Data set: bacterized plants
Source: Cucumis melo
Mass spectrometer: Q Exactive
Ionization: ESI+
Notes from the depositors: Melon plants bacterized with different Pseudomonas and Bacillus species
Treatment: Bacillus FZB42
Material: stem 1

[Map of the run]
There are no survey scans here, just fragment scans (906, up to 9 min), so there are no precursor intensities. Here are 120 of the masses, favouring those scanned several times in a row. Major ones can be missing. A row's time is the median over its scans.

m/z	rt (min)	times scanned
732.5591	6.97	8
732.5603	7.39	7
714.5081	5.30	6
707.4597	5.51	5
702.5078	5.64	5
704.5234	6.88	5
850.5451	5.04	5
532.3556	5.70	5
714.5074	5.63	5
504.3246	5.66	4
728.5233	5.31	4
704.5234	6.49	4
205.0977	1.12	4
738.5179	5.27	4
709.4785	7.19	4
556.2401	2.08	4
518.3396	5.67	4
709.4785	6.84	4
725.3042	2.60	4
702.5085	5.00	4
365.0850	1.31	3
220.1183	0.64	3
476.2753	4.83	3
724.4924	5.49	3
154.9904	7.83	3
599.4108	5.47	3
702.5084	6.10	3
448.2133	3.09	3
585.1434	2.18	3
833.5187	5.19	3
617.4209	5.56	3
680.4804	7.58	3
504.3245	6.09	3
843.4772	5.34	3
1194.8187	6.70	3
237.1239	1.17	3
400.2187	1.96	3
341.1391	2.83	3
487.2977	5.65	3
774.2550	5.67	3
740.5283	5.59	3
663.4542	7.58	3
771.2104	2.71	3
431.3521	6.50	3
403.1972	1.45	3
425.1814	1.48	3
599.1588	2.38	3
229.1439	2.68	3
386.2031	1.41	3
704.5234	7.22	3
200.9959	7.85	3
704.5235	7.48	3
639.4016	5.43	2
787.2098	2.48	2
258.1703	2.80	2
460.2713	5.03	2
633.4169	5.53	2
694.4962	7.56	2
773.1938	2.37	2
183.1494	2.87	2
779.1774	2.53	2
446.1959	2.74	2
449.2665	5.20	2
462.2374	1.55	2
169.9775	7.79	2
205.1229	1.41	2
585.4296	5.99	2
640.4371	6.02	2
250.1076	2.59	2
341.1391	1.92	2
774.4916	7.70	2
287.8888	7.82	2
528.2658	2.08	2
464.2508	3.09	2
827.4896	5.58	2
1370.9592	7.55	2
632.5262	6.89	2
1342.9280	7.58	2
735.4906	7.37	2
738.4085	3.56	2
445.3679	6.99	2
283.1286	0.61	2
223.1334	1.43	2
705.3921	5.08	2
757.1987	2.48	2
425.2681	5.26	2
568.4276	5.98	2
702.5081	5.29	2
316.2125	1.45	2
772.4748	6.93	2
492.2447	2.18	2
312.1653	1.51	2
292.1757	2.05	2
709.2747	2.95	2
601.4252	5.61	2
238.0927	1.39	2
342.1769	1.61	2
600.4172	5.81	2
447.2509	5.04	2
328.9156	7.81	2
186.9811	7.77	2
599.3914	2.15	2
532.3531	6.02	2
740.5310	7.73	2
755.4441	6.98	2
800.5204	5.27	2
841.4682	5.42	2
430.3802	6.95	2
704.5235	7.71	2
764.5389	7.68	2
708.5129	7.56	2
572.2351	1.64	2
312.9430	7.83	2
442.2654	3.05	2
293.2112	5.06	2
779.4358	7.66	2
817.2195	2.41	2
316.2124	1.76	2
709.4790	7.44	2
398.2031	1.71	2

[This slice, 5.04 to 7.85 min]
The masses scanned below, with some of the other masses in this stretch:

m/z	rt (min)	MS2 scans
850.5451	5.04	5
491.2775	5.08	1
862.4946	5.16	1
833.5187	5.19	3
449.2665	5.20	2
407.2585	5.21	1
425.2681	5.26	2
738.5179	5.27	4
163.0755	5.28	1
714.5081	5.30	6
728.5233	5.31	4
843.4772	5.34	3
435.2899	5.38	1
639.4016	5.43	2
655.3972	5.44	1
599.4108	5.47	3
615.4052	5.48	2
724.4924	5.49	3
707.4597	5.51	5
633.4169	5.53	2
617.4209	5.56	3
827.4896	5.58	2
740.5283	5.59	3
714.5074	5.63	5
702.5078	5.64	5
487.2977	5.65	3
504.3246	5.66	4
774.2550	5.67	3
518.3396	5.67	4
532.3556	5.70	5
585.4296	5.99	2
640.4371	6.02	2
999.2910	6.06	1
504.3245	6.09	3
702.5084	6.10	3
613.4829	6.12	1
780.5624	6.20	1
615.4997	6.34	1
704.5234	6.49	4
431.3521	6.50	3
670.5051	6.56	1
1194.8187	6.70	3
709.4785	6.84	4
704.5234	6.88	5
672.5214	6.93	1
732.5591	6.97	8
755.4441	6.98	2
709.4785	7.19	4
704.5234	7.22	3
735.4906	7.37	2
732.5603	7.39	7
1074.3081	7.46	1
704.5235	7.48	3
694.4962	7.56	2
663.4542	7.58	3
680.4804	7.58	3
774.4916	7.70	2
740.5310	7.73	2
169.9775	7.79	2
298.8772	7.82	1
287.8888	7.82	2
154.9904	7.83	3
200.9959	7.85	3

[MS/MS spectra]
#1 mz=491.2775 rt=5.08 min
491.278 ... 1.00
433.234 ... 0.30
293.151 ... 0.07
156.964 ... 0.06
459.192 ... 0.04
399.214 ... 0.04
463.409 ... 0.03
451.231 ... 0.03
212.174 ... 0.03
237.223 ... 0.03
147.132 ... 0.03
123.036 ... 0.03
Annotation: Formula candidates: C24H44O8P+, score 0.19.

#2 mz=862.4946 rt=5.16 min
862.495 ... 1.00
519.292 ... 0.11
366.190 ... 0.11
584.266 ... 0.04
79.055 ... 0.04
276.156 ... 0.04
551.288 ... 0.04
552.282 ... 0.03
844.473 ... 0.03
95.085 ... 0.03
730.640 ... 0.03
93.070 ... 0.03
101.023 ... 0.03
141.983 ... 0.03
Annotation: Low-mass fragments fit 101.023 C4H5O3+, 95.085 C7H11+, 93.070 C7H9+, 79.055 C6H7+.

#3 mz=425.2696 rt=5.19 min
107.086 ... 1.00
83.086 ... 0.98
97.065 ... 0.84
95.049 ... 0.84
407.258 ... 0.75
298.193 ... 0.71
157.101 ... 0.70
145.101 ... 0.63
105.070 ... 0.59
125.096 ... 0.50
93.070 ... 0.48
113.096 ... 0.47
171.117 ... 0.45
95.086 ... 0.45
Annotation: Ion formula C27H37O4+; adduct and structure open.
Fragment ions:
  m/z 407.258 C27H35O3+ (loss of H2O)
  m/z 298.193 C20H26O2+•
  m/z 171.117 C13H15+
  m/z 157.101 C12H13+
  m/z 145.101 C11H13+
  m/z 125.096 C8H13O+
  m/z 113.096 C7H13O+
  m/z 107.086 C8H11+
  m/z 105.070 C8H9+
  m/z 97.065 C6H9O+
  m/z 95.086 C7H11+
  m/z 95.049 C6H7O+
  m/z 93.070 C7H9+
  m/z 83.086 C6H11+

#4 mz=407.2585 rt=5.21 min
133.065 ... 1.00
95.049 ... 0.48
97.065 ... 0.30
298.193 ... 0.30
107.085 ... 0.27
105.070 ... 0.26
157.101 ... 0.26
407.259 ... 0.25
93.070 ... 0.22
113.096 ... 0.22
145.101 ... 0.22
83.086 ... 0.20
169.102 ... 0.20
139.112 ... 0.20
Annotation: Ion formula C27H35O3+; adduct and structure open.
Fragment ions:
  m/z 407.259 C27H35O3+ precursor
  m/z 298.193 C20H26O2+•
  m/z 169.102 C13H13+
  m/z 157.101 C12H13+
  m/z 145.101 C11H13+
  m/z 139.112 C9H15O+
  m/z 133.065 C9H9O+
  m/z 113.096 C7H13O+
  m/z 107.085 C8H11+
  m/z 105.070 C8H9+
  m/z 97.065 C6H9O+
  m/z 95.049 C6H7O+
  m/z 93.070 C7H9+
  m/z 83.086 C6H11+

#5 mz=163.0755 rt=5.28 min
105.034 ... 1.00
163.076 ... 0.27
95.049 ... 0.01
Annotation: Ion C10H11O2+, likely [M+H]+ of C10H10O2; structure open.
Fragment ions:
  m/z 163.076 C10H11O2+ precursor
  m/z 105.034 C7H5O+ (loss of C3H6O)
Ranked candidates for C10H10O2 [M+H]+:
  Allyl benzoate, C=CCOC(=O)c1ccccc1: 34%
  Benzoylacetone, CC(=O)CC(=O)c1ccccc1: 22%
  1-(7-methoxycyclohepta-1,3,4,6-tetraen-1-yl)ethanone, COC1=CC=C=CC=C1C(C)=O: 14%
  other: 30%

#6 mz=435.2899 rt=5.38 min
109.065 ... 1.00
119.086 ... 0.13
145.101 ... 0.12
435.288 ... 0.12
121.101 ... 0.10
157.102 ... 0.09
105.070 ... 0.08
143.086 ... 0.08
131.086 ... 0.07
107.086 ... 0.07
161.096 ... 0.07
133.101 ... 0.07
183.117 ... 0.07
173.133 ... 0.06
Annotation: Ion formula C29H39O3+; adduct and structure open.
Fragment ions:
  m/z 435.288 C29H39O3+ precursor
  m/z 183.117 C14H15+
  m/z 173.133 C13H17+
  m/z 161.096 C11H13O+
  m/z 157.102 C12H13+
  m/z 145.101 C11H13+
  m/z 143.086 C11H11+
  m/z 133.101 C10H13+
  m/z 131.086 C10H11+
  m/z 121.101 C9H13+
  m/z 119.086 C9H11+
  m/z 109.065 C7H9O+
  m/z 107.086 C8H11+
  m/z 105.070 C8H9+

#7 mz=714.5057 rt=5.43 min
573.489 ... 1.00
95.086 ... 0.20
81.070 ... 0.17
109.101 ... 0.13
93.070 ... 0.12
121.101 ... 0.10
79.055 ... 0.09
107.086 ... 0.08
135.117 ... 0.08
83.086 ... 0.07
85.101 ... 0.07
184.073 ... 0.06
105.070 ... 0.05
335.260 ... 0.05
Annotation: Ion formula C39H73NO8P+; adduct and structure open. Class: Glycerophospholipids.
Fragment ions:
  m/z 573.489 C37H65O4+
  m/z 335.260 C21H35O3+
  m/z 184.073 C5H15NO4P+
  m/z 135.117 C10H15+
  m/z 121.101 C9H13+
  m/z 109.101 C8H13+
  m/z 107.086 C8H11+
  m/z 105.070 C8H9+
  m/z 95.086 C7H11+
  m/z 93.070 C7H9+
  m/z 85.101 C6H13+
  m/z 83.086 C6H11+
  m/z 81.070 C6H9+
  m/z 79.055 C6H7+

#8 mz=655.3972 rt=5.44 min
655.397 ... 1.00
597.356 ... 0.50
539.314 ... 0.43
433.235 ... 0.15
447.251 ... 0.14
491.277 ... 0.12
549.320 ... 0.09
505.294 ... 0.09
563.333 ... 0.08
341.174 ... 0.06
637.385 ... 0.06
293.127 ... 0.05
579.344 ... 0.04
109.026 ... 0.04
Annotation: Ion formula C40H56NaO6+; adduct and structure open. Another ion of the same compound would help confirm this.
Fragment ions:
  m/z 655.397 C40H56NaO6+ precursor
  m/z 637.385 C40H54NaO5+ (loss of H2O)
  m/z 579.344 C37H48NaO4+ (loss of C3H8O2)
  m/z 563.333 C33H48NaO6+ (loss of C7H8)
  m/z 539.314 C34H44NaO4+
  m/z 491.277 C29H40NaO5+
  m/z 447.251 C27H36NaO4+
  m/z 433.235 C26H34NaO4+
  m/z 341.174 C21H25O4+
  m/z 109.026 C4H6NaO2+

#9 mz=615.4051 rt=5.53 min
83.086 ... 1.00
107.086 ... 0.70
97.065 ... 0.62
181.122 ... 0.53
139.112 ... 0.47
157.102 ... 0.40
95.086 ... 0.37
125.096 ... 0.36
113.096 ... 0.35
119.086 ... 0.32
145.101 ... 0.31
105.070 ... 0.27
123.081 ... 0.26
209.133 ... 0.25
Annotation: Ion formula C40H55O5+; adduct and structure open. Another ion of the same compound would help confirm this.
Fragment ions:
  m/z 209.133 C16H17+
  m/z 181.122 C11H17O2+
  m/z 157.102 C12H13+
  m/z 145.101 C11H13+
  m/z 139.112 C9H15O+
  m/z 125.096 C8H13O+
  m/z 123.081 C8H11O+
  m/z 119.086 C9H11+
  m/z 113.096 C7H13O+
  m/z 107.086 C8H11+
  m/z 105.070 C8H9+
  m/z 97.065 C6H9O+
  m/z 95.086 C7H11+
  m/z 83.086 C6H11+

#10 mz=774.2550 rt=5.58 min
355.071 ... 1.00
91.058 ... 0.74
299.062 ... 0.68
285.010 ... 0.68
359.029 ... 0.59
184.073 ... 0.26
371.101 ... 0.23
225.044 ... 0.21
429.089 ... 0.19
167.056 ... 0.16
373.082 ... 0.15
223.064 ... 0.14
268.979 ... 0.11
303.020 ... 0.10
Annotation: Likely siloxane background ion.

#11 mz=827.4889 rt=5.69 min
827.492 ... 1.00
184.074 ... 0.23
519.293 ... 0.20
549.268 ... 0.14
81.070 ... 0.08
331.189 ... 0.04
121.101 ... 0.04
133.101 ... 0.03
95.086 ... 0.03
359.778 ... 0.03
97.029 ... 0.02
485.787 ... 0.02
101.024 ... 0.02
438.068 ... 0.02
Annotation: Low-mass fragments fit 133.101 C10H13+, 121.101 C9H13+, 101.024 C4H5O3+, 97.029 C5H5O2+, 95.086 C7H11+, 81.070 C6H9+.

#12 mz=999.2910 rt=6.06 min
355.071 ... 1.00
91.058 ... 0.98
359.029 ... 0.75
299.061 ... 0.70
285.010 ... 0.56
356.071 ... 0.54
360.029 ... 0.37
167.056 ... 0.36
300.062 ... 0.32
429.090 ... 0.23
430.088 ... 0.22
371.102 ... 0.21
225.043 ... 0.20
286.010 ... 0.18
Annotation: Likely siloxane background ion.

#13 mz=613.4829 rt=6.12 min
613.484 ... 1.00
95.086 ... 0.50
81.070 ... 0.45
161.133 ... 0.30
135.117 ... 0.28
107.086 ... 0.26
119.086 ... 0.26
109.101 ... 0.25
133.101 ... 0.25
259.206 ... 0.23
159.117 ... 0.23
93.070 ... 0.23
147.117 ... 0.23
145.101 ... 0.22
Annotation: Ion formula probably C39H65O5+.
Fragment ions:
  m/z 613.484 C39H65O5+ precursor
  m/z 259.206 C18H27O+
  m/z 161.133 C12H17+
  m/z 159.117 C12H15+
  m/z 147.117 C11H15+
  m/z 145.101 C11H13+
  m/z 135.117 C10H15+
  m/z 133.101 C10H13+
  m/z 119.086 C9H11+
  m/z 109.101 C8H13+
  m/z 107.086 C8H11+
  m/z 95.086 C7H11+
  m/z 93.070 C7H9+
  m/z 81.070 C6H9+

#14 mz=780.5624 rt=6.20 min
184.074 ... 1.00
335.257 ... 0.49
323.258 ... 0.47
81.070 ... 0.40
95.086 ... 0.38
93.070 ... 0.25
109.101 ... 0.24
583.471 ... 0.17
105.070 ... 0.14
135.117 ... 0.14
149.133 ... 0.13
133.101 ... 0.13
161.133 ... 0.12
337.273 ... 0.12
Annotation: The fragments point to monogalactosyldiacylglycerol: MGDG 17:2_18:3, C44H74O10, [M+NH4]+.
Fragment ions:
  m/z 583.471 C38H63O4+
  m/z 337.273 C21H37O3+
  m/z 335.257 C21H35O3+
  m/z 323.258 C20H35O3+
  m/z 161.133 C12H17+
  m/z 149.133 C11H17+
  m/z 135.117 C10H15+
  m/z 133.101 C10H13+
  m/z 109.101 C8H13+
  m/z 105.070 C8H9+
  m/z 95.086 C7H11+
  m/z 93.070 C7H9+
  m/z 81.070 C6H9+

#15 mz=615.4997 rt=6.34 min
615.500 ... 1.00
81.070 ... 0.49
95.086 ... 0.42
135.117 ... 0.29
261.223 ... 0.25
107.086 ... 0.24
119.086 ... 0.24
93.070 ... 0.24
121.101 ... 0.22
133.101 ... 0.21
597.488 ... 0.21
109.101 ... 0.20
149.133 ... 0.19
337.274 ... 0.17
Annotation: Ion C39H67O5+, likely [M+H]+ of C39H66O5; structure open. Class: Glycerolipids.
Fragment ions:
  m/z 615.500 C39H67O5+ precursor
  m/z 597.488 C39H65O4+ (loss of H2O)
  m/z 337.274 C21H37O3+
  m/z 261.223 C18H29O+
  m/z 149.133 C11H17+
  m/z 135.117 C10H15+
  m/z 133.101 C10H13+
  m/z 121.101 C9H13+
  m/z 119.086 C9H11+
  m/z 109.101 C8H13+
  m/z 107.086 C8H11+
  m/z 95.086 C7H11+
  m/z 93.070 C7H9+
  m/z 81.070 C6H9+

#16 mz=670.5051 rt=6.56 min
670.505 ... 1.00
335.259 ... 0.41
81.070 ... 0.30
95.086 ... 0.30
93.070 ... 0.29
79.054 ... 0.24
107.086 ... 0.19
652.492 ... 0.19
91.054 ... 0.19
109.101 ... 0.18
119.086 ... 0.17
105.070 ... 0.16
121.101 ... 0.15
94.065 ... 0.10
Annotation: Level 4: C41H68NO6+.
Fragment ions:
  m/z 670.505 C41H68NO6+ precursor
  m/z 652.492 C41H66NO5+ (loss of H2O)
  m/z 335.259 C21H35O3+
  m/z 121.101 C9H13+
  m/z 119.086 C9H11+
  m/z 109.101 C8H13+
  m/z 107.086 C8H11+
  m/z 105.070 C8H9+
  m/z 95.086 C7H11+
  m/z 94.065 C6H8N+
  m/z 93.070 C7H9+
  m/z 91.054 C7H7+
  m/z 81.070 C6H9+
  m/z 79.054 C6H7+

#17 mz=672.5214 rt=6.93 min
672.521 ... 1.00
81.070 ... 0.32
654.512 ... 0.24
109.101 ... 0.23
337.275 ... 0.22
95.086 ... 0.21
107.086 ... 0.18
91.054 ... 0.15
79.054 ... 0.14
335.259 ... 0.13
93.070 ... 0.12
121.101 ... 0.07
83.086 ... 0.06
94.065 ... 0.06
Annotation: Ion formula probably C41H70NO6+.
Fragment ions:
  m/z 672.521 C41H70NO6+ precursor
  m/z 654.512 C41H68NO5+ (loss of H2O)
  m/z 337.275 C21H37O3+
  m/z 335.259 C21H35O3+
  m/z 121.101 C9H13+
  m/z 109.101 C8H13+
  m/z 107.086 C8H11+
  m/z 95.086 C7H11+
  m/z 94.065 C6H8N+
  m/z 93.070 C7H9+
  m/z 91.054 C7H7+
  m/z 83.086 C6H11+
  m/z 81.070 C6H9+
  m/z 79.054 C6H7+

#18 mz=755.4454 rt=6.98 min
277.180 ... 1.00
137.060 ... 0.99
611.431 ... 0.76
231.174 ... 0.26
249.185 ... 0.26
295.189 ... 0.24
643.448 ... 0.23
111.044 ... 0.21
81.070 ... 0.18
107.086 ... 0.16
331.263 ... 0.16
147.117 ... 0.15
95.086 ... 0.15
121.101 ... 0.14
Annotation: Low-mass fragments fit 147.117 C11H15+, 121.101 C9H13+, 111.044 C6H7O2+, 107.086 C8H11+, 95.086 C7H11+, 81.070 C6H9+.

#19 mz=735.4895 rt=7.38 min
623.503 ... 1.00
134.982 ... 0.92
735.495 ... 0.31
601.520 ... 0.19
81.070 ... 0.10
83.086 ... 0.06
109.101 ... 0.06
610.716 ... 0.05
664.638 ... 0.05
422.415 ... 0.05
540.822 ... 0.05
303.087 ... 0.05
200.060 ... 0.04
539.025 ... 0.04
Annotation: Low-mass fragments fit 109.101 C8H13+, 83.086 C6H11+, 81.070 C6H9+.

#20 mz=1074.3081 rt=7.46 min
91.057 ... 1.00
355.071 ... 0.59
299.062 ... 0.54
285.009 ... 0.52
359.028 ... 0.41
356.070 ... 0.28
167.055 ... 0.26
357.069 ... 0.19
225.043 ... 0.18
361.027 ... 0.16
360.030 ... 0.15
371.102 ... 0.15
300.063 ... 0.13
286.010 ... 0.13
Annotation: Likely siloxane background ion.

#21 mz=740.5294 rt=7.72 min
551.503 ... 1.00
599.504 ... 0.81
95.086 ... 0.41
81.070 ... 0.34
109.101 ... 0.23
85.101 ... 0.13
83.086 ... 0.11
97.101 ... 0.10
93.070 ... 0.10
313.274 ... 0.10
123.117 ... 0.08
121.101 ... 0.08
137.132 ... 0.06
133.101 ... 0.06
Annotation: Formula candidates: C41H74NO10+, score 0.29. Low-mass fragments fit 137.132 C10H17+, 133.101 C10H13+, 123.117 C9H15+, 121.101 C9H13+, 109.101 C8H13+, 97.101 C7H13+, 95.086 C7H11+, 93.070 C7H9+, 85.101 C6H13+, 83.086 C6H11+, 81.070 C6H9+.

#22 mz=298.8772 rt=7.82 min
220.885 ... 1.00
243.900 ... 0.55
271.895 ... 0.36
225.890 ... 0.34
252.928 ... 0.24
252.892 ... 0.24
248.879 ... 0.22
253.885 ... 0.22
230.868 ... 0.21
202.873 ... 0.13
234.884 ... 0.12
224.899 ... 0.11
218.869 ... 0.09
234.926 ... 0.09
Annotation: Likely inorganic or metal-containing ion.

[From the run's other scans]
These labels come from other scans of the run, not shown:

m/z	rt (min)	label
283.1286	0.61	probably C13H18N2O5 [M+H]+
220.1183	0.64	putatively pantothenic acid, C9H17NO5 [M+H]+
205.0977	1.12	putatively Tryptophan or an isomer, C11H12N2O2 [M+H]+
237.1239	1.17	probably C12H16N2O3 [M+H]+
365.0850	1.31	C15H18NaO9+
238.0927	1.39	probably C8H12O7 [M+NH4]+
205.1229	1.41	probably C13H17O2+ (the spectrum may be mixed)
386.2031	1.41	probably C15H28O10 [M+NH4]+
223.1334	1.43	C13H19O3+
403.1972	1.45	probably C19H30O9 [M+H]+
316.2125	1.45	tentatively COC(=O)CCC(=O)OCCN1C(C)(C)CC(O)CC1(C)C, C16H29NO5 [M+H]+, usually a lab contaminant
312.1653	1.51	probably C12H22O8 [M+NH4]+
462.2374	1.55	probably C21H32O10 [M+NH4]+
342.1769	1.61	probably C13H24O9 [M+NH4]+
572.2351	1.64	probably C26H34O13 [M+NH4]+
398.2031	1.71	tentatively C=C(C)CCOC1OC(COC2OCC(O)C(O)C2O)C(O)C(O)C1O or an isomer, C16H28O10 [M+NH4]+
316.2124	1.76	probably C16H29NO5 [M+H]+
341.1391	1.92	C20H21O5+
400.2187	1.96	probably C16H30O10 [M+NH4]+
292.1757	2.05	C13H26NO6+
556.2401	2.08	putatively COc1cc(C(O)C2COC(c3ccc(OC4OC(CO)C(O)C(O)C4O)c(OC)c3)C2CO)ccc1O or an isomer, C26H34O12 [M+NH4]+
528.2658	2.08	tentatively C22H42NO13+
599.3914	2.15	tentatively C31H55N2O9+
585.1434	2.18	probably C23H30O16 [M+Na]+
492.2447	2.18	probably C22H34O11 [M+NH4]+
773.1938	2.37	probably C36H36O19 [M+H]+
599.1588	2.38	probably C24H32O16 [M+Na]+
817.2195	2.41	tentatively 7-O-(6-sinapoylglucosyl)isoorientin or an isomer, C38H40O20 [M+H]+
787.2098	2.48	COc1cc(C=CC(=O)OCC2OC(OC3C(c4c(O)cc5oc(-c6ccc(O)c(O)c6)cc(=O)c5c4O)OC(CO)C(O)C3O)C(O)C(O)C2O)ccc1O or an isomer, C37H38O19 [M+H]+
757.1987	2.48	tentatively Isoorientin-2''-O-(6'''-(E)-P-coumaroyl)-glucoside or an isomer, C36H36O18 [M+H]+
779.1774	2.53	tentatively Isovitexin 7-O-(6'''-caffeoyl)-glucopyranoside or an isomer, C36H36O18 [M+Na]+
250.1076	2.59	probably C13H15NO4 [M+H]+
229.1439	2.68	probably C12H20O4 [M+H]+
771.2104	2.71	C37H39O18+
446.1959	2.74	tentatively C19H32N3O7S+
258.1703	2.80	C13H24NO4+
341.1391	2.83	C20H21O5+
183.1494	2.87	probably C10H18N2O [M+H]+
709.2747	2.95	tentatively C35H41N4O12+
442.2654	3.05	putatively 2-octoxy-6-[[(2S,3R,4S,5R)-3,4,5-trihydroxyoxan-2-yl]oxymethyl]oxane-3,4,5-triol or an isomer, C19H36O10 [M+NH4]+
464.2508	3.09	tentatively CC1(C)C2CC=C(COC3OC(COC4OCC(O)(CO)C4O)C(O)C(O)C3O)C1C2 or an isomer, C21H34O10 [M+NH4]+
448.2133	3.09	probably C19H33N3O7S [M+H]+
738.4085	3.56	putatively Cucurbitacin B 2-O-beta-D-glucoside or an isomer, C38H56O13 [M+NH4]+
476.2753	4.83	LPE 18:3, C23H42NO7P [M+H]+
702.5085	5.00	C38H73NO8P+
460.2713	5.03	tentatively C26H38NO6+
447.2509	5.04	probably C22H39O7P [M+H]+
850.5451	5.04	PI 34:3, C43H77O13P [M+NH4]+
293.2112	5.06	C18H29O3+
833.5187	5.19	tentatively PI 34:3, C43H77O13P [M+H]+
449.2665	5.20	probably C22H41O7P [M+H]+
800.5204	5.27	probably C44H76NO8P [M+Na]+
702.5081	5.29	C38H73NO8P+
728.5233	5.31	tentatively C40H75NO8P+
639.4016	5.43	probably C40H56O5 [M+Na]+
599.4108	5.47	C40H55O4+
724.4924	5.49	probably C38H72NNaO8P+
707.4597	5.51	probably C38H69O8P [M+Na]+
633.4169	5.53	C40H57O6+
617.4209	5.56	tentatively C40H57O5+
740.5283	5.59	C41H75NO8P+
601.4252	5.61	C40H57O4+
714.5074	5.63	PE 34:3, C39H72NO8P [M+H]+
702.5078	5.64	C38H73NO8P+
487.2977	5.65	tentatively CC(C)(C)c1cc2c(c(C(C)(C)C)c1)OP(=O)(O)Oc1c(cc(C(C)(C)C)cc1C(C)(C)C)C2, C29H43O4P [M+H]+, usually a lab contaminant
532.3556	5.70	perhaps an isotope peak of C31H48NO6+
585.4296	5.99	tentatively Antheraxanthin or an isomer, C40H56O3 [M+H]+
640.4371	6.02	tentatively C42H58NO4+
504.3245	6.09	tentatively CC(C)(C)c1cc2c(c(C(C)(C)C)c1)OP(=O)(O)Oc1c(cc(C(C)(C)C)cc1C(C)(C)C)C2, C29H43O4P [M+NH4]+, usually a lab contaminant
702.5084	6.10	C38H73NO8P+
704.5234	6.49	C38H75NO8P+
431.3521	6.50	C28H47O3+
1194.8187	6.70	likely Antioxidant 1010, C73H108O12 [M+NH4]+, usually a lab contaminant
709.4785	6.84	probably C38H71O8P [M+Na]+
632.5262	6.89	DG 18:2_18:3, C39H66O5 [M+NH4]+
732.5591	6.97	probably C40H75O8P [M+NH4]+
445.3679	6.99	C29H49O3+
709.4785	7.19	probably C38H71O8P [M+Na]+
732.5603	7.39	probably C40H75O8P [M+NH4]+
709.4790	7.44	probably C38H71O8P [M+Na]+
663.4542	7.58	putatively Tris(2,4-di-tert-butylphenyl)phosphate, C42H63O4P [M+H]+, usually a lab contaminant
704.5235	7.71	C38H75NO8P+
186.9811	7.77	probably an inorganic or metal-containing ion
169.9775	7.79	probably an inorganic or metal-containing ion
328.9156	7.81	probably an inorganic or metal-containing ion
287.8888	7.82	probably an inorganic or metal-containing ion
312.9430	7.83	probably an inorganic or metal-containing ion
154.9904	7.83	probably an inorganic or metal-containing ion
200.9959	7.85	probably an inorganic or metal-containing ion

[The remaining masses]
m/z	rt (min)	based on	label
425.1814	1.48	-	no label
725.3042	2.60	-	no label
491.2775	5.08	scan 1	no label
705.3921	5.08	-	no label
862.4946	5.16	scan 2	no label
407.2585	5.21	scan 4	C27H35O3+
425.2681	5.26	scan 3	C27H37O4+
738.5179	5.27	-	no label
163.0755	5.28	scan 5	probably C10H10O2 [M+H]+
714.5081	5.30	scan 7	C39H73NO8P+
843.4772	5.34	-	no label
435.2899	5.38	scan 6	C29H39O3+
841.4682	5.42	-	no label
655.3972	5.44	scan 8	probably C40H56NaO6+
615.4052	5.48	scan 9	probably C40H55O5+
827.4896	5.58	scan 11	no label
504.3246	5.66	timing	probably [M+NH4]+ of the molecule that gives 487.2977 (C29H43O4P), usually a lab contaminant
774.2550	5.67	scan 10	probably a siloxane background ion
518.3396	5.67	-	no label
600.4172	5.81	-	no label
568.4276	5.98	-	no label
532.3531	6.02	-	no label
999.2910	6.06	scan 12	probably a siloxane background ion
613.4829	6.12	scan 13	tentatively C39H65O5+
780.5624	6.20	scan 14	MGDG 17:2_18:3, C44H74O10 [M+NH4]+
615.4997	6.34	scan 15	probably C39H66O5 [M+H]+
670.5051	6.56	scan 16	C41H68NO6+
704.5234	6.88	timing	probably [M+NH4]+ of the molecule that gives 709.4785 (C38H71O8P)
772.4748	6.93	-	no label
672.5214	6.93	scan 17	tentatively C41H70NO6+
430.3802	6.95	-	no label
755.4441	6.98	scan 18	no label
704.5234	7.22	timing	probably [M+NH4]+ of the molecule that gives 709.4785 (C38H71O8P)
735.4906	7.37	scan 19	no label
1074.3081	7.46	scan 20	probably a siloxane background ion
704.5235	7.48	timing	probably [M+NH4]+ of the molecule that gives 709.4790 (C38H71O8P)
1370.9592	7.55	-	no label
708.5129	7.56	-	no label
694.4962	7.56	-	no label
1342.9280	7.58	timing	probably [2M+NH4]+ of the molecule that gives 663.4542 (putatively Tris(2,4-di-tert-butylphenyl)phosphate), usually a lab contaminant
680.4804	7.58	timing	probably [M+NH4]+ of the molecule that gives 663.4542 (putatively Tris(2,4-di-tert-butylphenyl)phosphate), usually a lab contaminant
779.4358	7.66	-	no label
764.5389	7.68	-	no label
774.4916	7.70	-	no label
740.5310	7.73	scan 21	no label
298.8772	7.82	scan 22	probably an inorganic or metal-containing ion

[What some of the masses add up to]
- At 5.65 min, 2 masses probably come from one molecule, tentatively CC(C)(C)c1cc2c(c(C(C)(C)C)c1)OP(=O)(O)Oc1c(cc(C(C)(C)C)cc1C(C)(C)C)C2 (C29H43O4P), usually a lab contaminant: 487.2977 [M+H]+ and 504.3246 [M+NH4]+.
- At 6.84 min, 2 masses probably come from one molecule, C38H71O8P: 709.4785 [M+Na]+ and 704.5234 [M+NH4]+.
- At 7.19 min, 2 masses probably come from one molecule, C38H71O8P: 709.4785 [M+Na]+ and 704.5234 [M+NH4]+.
- At 7.44 min, 2 masses probably come from one molecule, C38H71O8P: 709.4790 [M+Na]+ and 704.5235 [M+NH4]+.
- At 7.58 min, 3 masses probably come from one molecule, putatively Tris(2,4-di-tert-butylphenyl)phosphate (C42H63O4P), usually a lab contaminant: 663.4542 [M+H]+, 680.4804 [M+NH4]+ and 1342.9280 [2M+NH4]+.